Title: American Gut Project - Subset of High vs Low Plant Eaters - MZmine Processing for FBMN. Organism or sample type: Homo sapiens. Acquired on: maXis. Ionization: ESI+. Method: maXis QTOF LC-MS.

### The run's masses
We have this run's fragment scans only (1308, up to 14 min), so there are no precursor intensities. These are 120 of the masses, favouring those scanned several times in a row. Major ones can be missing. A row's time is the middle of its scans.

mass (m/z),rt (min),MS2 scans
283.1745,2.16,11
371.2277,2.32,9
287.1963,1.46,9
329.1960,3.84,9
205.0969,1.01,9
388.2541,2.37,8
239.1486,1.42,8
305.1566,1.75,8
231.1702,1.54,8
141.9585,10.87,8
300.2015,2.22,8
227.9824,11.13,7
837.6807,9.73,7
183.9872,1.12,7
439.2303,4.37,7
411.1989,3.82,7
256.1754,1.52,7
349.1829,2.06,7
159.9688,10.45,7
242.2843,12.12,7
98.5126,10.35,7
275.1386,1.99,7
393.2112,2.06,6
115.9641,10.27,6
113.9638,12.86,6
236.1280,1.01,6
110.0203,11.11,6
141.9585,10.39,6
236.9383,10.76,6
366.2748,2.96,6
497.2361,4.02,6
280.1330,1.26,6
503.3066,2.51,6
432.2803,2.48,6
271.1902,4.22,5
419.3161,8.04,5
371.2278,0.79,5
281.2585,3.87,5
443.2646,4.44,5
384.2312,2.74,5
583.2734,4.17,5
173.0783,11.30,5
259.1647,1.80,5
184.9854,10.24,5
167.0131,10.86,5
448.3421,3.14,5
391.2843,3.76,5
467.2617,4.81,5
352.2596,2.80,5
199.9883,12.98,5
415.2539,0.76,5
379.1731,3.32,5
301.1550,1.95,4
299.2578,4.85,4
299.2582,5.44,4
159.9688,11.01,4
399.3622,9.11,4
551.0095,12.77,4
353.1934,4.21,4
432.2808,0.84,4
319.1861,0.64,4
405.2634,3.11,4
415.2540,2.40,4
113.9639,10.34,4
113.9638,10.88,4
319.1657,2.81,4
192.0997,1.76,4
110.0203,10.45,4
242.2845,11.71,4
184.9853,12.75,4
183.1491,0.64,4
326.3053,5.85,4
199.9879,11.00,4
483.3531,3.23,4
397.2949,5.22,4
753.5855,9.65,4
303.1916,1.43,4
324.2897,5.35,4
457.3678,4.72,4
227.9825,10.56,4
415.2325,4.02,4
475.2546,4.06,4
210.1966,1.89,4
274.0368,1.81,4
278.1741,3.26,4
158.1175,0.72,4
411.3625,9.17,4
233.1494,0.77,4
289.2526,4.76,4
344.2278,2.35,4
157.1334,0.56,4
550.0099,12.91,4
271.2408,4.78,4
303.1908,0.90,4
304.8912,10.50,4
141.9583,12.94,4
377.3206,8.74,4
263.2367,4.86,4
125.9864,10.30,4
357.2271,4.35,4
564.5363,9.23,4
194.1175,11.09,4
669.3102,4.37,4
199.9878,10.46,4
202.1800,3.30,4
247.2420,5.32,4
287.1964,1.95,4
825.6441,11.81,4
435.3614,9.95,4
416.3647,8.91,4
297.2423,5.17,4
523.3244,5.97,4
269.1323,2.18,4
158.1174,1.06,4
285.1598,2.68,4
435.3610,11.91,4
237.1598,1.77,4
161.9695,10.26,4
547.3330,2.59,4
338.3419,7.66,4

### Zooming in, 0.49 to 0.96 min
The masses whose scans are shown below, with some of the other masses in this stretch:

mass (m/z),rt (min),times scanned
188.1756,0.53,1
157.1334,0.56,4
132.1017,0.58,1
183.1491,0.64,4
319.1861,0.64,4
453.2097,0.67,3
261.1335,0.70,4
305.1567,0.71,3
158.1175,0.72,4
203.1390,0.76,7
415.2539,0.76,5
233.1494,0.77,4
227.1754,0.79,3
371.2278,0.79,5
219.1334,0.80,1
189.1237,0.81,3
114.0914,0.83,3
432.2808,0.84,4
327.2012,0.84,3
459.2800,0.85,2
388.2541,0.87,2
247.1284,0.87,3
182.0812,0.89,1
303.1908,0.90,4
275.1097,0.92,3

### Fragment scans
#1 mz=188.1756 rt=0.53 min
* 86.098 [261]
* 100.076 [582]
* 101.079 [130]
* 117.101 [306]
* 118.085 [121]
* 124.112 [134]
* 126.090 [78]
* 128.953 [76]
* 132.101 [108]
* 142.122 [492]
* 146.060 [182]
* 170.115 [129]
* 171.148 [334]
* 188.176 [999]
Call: Ion C9H22N3O+, likely [M+H]+ of C9H21N3O; structure open.

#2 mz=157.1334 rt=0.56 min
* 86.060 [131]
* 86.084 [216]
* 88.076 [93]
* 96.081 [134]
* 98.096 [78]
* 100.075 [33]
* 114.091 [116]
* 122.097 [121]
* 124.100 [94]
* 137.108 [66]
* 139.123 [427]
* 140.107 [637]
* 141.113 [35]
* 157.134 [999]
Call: The ion is C8H17N2O+.
Fragment ions:
- 157.134 C8H17N2O+ (precursor)
- 140.107 C8H14NO+
- 139.123 C8H15N2+
- 122.097 C8H12N+
- 114.091 C6H12NO+
- 98.096 C6H12N+
- 96.081 C6H10N+
- 88.076 C4H10NO+
- 86.060 C4H8NO+

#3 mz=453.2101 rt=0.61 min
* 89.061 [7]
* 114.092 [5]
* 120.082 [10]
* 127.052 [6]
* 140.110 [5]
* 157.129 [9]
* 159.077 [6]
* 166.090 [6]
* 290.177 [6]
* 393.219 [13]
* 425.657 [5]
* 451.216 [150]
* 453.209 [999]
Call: Tentative composition C18H38KO10+. Another ion of the same compound would help confirm this.

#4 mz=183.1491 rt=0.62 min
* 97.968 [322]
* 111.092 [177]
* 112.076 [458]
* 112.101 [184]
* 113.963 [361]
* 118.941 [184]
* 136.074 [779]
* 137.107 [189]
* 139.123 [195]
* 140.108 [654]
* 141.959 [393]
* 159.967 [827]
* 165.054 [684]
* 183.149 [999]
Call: Tentative composition C10H19N2O+. This spectrum alone may not be enough to confirm it. Some main peaks are unassigned, so the spectrum may be mixed.

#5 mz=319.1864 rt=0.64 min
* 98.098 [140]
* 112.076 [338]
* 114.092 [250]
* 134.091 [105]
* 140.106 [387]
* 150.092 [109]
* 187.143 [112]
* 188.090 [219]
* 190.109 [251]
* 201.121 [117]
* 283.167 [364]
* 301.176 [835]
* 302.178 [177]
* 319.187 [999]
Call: Neutral losses: H2O to 301.176. By mass alone: 114.092 C6H12NO+, 112.076 C6H10NO+.

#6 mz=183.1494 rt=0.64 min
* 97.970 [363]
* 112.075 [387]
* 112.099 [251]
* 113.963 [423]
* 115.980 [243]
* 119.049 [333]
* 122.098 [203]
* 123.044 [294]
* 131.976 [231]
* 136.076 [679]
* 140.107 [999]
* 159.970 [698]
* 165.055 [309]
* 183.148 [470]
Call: Tentative composition C10H19N2O+. Some main peaks are unassigned, so the spectrum may be mixed.

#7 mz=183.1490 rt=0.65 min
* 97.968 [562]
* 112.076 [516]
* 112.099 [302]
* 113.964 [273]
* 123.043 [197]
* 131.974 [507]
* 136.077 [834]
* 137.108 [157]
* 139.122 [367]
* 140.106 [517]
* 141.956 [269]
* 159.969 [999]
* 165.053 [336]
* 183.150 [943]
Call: Tentative composition C10H19N2O+. This spectrum alone may not be enough to confirm it. Some main peaks are unassigned, so the spectrum may be mixed.

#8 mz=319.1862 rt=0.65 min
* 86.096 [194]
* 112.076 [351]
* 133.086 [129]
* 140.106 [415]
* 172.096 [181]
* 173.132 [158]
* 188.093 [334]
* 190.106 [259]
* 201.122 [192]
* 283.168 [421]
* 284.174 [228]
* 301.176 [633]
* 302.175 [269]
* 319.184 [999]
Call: Neutral losses: H2O to 301.176. By mass alone: 133.086 C6H13O3+, 112.076 C6H10NO+, 86.096 C5H12N+.

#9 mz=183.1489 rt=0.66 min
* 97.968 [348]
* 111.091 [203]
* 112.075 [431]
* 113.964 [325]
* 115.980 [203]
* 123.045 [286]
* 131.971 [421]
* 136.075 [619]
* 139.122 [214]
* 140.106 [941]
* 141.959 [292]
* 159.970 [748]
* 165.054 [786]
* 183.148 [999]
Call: Tentative composition C10H19N2O+. Some main peaks are unassigned, so the spectrum may be mixed.

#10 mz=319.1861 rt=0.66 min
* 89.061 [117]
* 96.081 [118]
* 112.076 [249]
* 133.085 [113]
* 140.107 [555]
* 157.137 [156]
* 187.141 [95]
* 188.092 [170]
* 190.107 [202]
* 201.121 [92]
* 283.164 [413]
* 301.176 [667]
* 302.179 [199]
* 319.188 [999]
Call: Neutral losses: H2O to 301.176. By mass alone: 140.107 C8H14NO+, 112.076 C6H10NO+, 96.081 C6H10N+.

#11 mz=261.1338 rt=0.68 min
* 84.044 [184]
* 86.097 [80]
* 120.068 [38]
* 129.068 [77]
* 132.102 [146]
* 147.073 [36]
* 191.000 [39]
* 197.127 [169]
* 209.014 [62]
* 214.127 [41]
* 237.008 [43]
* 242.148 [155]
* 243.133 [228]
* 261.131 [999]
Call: By mass alone: 86.097 C5H12N+, 84.044 C4H6NO+.

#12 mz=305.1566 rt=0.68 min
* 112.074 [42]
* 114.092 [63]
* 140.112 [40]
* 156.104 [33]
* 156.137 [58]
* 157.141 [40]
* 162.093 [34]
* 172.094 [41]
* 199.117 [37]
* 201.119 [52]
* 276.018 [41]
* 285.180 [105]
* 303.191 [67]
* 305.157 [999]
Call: Tentative composition C12H26NaO7+. Another ion of the same compound would help confirm this.

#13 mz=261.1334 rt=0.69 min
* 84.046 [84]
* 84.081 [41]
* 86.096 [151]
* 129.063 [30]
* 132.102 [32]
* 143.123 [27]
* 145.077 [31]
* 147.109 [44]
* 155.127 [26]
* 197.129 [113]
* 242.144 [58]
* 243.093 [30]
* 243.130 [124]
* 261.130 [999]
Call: By mass alone: 145.077 C9H9N2+, 132.102 C6H14NO2+, 86.096 C5H12N+, 84.081 C5H10N+.

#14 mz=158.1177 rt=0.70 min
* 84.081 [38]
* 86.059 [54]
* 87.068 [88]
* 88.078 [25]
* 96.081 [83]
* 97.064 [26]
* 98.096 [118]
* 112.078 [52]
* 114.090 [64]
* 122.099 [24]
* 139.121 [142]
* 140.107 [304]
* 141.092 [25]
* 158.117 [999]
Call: The ion is C8H16NO2+. This scan alone may not settle the call.
Fragment ions:
- 158.117 C8H16NO2+ (precursor)
- 140.107 C8H14NO+
- 98.096 C6H12N+
- 97.064 C6H9O+
- 96.081 C6H10N+
- 84.081 C5H10N+

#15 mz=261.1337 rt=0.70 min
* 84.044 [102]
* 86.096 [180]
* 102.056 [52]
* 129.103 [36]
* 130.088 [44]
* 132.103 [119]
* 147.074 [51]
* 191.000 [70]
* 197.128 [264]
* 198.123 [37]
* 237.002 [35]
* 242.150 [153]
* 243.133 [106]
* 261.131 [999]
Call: By mass alone: 129.103 C6H13N2O+, 86.096 C5H12N+, 84.044 C4H6NO+.

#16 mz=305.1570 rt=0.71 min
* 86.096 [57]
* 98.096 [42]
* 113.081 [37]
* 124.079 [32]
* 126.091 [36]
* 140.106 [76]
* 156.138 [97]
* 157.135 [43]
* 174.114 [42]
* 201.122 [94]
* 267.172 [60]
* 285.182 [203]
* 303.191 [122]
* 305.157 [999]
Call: By mass alone: 98.096 C6H12N+, 86.096 C5H12N+.

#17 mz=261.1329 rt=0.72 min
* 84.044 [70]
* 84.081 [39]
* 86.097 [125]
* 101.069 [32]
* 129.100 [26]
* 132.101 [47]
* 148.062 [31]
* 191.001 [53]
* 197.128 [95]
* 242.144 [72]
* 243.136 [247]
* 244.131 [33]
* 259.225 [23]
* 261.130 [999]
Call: By mass alone: 84.081 C5H10N+, 84.044 C4H6NO+.

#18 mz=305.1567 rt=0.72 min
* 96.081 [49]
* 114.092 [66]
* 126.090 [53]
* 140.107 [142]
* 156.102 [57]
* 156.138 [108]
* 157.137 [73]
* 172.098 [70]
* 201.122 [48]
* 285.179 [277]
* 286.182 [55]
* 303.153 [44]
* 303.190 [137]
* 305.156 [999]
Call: By mass alone: 156.138 C9H18NO+, 140.107 C8H14NO+, 96.081 C6H10N+.

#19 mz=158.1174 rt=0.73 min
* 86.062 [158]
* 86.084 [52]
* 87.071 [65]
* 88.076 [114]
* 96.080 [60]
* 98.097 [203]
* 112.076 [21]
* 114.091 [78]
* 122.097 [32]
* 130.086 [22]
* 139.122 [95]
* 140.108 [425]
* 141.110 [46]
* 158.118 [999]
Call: The ion is C8H16NO2+. This scan alone may not settle the call.
Fragment ions:
- 158.118 C8H16NO2+ (precursor)
- 140.108 C8H14NO+
- 130.086 C6H12NO2+
- 122.097 C8H12N+
- 114.091 C6H12NO+
- 112.076 C6H10NO+
- 96.080 C6H10N+
- 88.076 C4H10NO+

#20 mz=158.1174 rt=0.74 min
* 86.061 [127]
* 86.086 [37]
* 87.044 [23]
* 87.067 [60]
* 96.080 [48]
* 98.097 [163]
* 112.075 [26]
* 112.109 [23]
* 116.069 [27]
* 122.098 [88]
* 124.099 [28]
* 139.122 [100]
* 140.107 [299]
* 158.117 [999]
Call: The ion is C8H16NO2+. This scan alone may not settle the call.
Fragment ions:
- 158.117 C8H16NO2+ (precursor)
- 140.107 C8H14NO+
- 112.075 C6H10NO+
- 98.097 C6H12N+
- 87.044 C4H7O2+
- 86.061 C4H8NO+

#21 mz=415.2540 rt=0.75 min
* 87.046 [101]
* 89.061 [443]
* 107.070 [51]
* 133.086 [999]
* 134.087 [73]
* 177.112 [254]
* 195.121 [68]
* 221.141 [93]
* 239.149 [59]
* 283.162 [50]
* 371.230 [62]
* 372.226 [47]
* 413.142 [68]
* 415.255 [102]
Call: [M+H]+ of C18H38O10, probably Nonaethylene glycol, OCCOCCOCCOCCOCCOCCOCCOCCOCCO. This scan alone may not settle the call.
Fragment ions:
- 415.255 C18H39O10+ (precursor)
- 239.149 C10H23O6+ (*OCCOCCOCCOCCOCCO)
- 177.112 C8H17O4+ (*CCOCCOCCOCCO)
- 133.086 C6H13O3+ (*CCOCCOCCO)
- 107.070 C4H11O3+ (*OCCOCCO)
Possible structures for C18H38O10 [M+H]+ (probability):
- Nonaethylene glycol, OCCOCCOCCOCCOCCOCCOCCOCCOCCO 0.90
- other 0.10

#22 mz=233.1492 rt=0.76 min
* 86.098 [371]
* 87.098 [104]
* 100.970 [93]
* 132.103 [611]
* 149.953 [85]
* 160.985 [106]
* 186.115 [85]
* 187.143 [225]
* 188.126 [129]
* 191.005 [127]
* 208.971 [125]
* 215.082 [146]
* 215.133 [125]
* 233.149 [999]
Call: Tentative composition C10H21N2O4+.

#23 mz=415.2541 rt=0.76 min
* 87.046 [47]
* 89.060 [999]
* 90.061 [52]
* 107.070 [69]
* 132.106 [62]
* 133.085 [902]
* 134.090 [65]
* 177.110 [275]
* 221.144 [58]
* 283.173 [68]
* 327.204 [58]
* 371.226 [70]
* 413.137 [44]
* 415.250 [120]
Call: [M+H]+ of C18H38O10, probably Nonaethylene glycol, OCCOCCOCCOCCOCCOCCOCCOCCOCCO. This scan alone may not settle the call.
Fragment ions:
- 415.250 C18H39O10+ (precursor)
- 371.226 C16H35O9+
- 133.085 C6H13O3+ (*CCOCCOCCO)
- 107.070 C4H11O3+ (*OCCOCCO)
- 89.060 C4H9O2+ (*CCOCCO)
Possible structures for C18H38O10 [M+H]+ (probability):
- Nonaethylene glycol, OCCOCCOCCOCCOCCOCCOCCOCCOCCO 0.90
- other 0.10

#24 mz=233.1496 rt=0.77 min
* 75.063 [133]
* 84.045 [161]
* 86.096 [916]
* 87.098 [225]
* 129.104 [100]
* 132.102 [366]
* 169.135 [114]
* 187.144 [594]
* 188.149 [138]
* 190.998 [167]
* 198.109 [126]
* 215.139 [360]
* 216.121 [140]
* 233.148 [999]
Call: Neutral losses: H2O to 215.139, CH2O2 to 187.144. Formula candidates: C10H21N2O4+, score 0.88. If right, neutral C10H20N2O4, [M+H]+. If C10H21N2O4+: fragments: 215.139 C10H19N2O3+, 187.144 C9H19N2O2+, 132.102 C6H14NO2+, 86.096 C5H12N+, 84.045 C4H6NO+.

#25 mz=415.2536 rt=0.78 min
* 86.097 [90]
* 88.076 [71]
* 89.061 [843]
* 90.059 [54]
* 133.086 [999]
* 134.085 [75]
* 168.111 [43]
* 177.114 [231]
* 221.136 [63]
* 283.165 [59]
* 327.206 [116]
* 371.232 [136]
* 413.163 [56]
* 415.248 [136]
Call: [M+H]+ of C18H38O10, probably Nonaethylene glycol, OCCOCCOCCOCCOCCOCCOCCOCCOCCO. Class: Organooxygen compounds. This scan alone may not settle the call.
Fragment ions:
- 133.086 C6H13O3+ (*CCOCCOCCO)
- 89.061 C4H9O2+ (*CCOCCO)
Possible structures for C18H38O10 [M+H]+ (probability):
- Nonaethylene glycol, OCCOCCOCCOCCOCCOCCOCCOCCOCCO 0.90
- other 0.10

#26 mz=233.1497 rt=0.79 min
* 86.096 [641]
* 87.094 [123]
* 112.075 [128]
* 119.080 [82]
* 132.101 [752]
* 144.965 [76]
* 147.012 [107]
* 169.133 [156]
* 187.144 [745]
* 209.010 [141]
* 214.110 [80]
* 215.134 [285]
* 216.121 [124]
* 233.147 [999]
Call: Neutral losses: CH2O2 to 187.144, CH2O2 + H2O to 169.133. Formula candidates: C10H21N2O4+, score 0.86. If right, neutral C10H20N2O4, [M+H]+. If C10H21N2O4+: assigned ions: 187.144 C9H19N2O2+, 169.133 C9H17N2O+, 132.101 C6H14NO2+, 112.075 C6H10NO+, 86.096 C5H12N+.

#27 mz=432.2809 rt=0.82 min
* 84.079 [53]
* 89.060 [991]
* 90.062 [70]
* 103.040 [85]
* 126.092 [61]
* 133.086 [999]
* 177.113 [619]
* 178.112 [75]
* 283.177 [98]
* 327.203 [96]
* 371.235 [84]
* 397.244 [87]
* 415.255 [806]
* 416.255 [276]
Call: Appears at about the same time as scan 21, and the two masses fit one molecule, C18H38O10, as [M+H]+ there and [M+NH4]+ here. [M+NH4]+ of C18H38O10, probably Nonaethylene glycol, OCCOCCOCCOCCOCCOCCOCCOCCOCCO.
Fragment ions:
- 415.255 C18H39O10+
- 397.244 C18H37O9+
- 177.113 C8H17O4+ (*CCOCCOCCOCCO)
- 133.086 C6H13O3+ (*CCOCCOCCO)
- 103.040 C4H7O3+
- 89.060 C4H9O2+ (*CCOCCO)
Possible structures for C18H38O10 [M+NH4]+ (probability):
- Nonaethylene glycol, OCCOCCOCCOCCOCCOCCOCCOCCOCCO 0.84
- other 0.16

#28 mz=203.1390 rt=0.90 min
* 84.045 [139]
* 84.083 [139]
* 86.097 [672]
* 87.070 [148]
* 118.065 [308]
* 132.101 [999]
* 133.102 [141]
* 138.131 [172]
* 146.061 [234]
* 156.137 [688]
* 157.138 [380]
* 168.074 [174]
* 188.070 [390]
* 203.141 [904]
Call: Ion C9H19N2O3+, likely [M+H]+ of C9H18N2O3; structure open.

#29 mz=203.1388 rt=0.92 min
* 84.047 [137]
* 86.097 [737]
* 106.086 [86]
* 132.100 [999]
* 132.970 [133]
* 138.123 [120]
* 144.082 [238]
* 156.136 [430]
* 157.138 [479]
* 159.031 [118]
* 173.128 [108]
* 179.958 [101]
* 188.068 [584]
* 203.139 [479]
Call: Ion C9H19N2O3+, likely [M+H]+ of C9H18N2O3; structure open. Some main peaks are unassigned, so the spectrum may be mixed.

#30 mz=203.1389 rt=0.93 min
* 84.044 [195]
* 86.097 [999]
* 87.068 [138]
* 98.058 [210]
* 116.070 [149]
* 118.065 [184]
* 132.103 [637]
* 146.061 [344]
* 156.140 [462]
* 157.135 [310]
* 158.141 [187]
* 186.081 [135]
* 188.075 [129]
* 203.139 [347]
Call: Ion C9H19N2O3+, likely [M+H]+ of C9H18N2O3; structure open.

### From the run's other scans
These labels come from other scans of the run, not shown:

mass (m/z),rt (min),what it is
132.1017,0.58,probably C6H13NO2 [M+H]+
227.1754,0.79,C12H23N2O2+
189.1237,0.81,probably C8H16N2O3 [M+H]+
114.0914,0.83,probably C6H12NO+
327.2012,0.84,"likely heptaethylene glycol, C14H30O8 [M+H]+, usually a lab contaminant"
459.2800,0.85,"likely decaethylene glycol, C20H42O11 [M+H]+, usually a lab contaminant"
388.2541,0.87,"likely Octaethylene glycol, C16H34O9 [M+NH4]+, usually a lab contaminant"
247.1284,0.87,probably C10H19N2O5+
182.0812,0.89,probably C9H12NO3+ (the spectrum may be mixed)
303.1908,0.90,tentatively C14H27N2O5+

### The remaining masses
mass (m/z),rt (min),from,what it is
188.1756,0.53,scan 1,probably C9H21N3O [M+H]+
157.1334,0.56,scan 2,C8H17N2O+
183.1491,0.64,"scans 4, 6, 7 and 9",tentatively C10H19N2O+ (the spectrum may be mixed)
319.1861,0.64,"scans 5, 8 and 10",no label
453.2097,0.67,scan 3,tentatively C18H38KO10+
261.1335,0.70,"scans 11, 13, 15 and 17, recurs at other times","no label (perhaps background, or a peak's tail)"
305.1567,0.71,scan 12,tentatively C12H26NaO7+
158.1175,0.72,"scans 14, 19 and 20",probably C8H16NO2+
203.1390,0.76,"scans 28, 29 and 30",probably C9H18N2O3 [M+H]+
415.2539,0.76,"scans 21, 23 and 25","likely Nonaethylene glycol, C18H38O10 [M+H]+, usually a lab contaminant"
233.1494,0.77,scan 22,tentatively C10H21N2O4+
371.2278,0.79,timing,"probably [M+H]+ of the molecule that gives 388.2541 (likely Octaethylene glycol), usually a lab contaminant"
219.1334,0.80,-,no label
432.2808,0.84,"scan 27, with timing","probably [M+NH4]+ of the molecule that gives 415.2539 (likely Nonaethylene glycol), usually a lab contaminant"
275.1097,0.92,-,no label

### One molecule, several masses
- At 0.76 min, 2 masses probably come from one molecule, likely Nonaethylene glycol (C18H38O10), usually a lab contaminant: 415.2539 [M+H]+ and 432.2808 [M+NH4]+.
- At 0.87 min, 2 masses probably come from one molecule, likely Octaethylene glycol (C16H34O9), usually a lab contaminant: 388.2541 [M+NH4]+ and 371.2278 [M+H]+.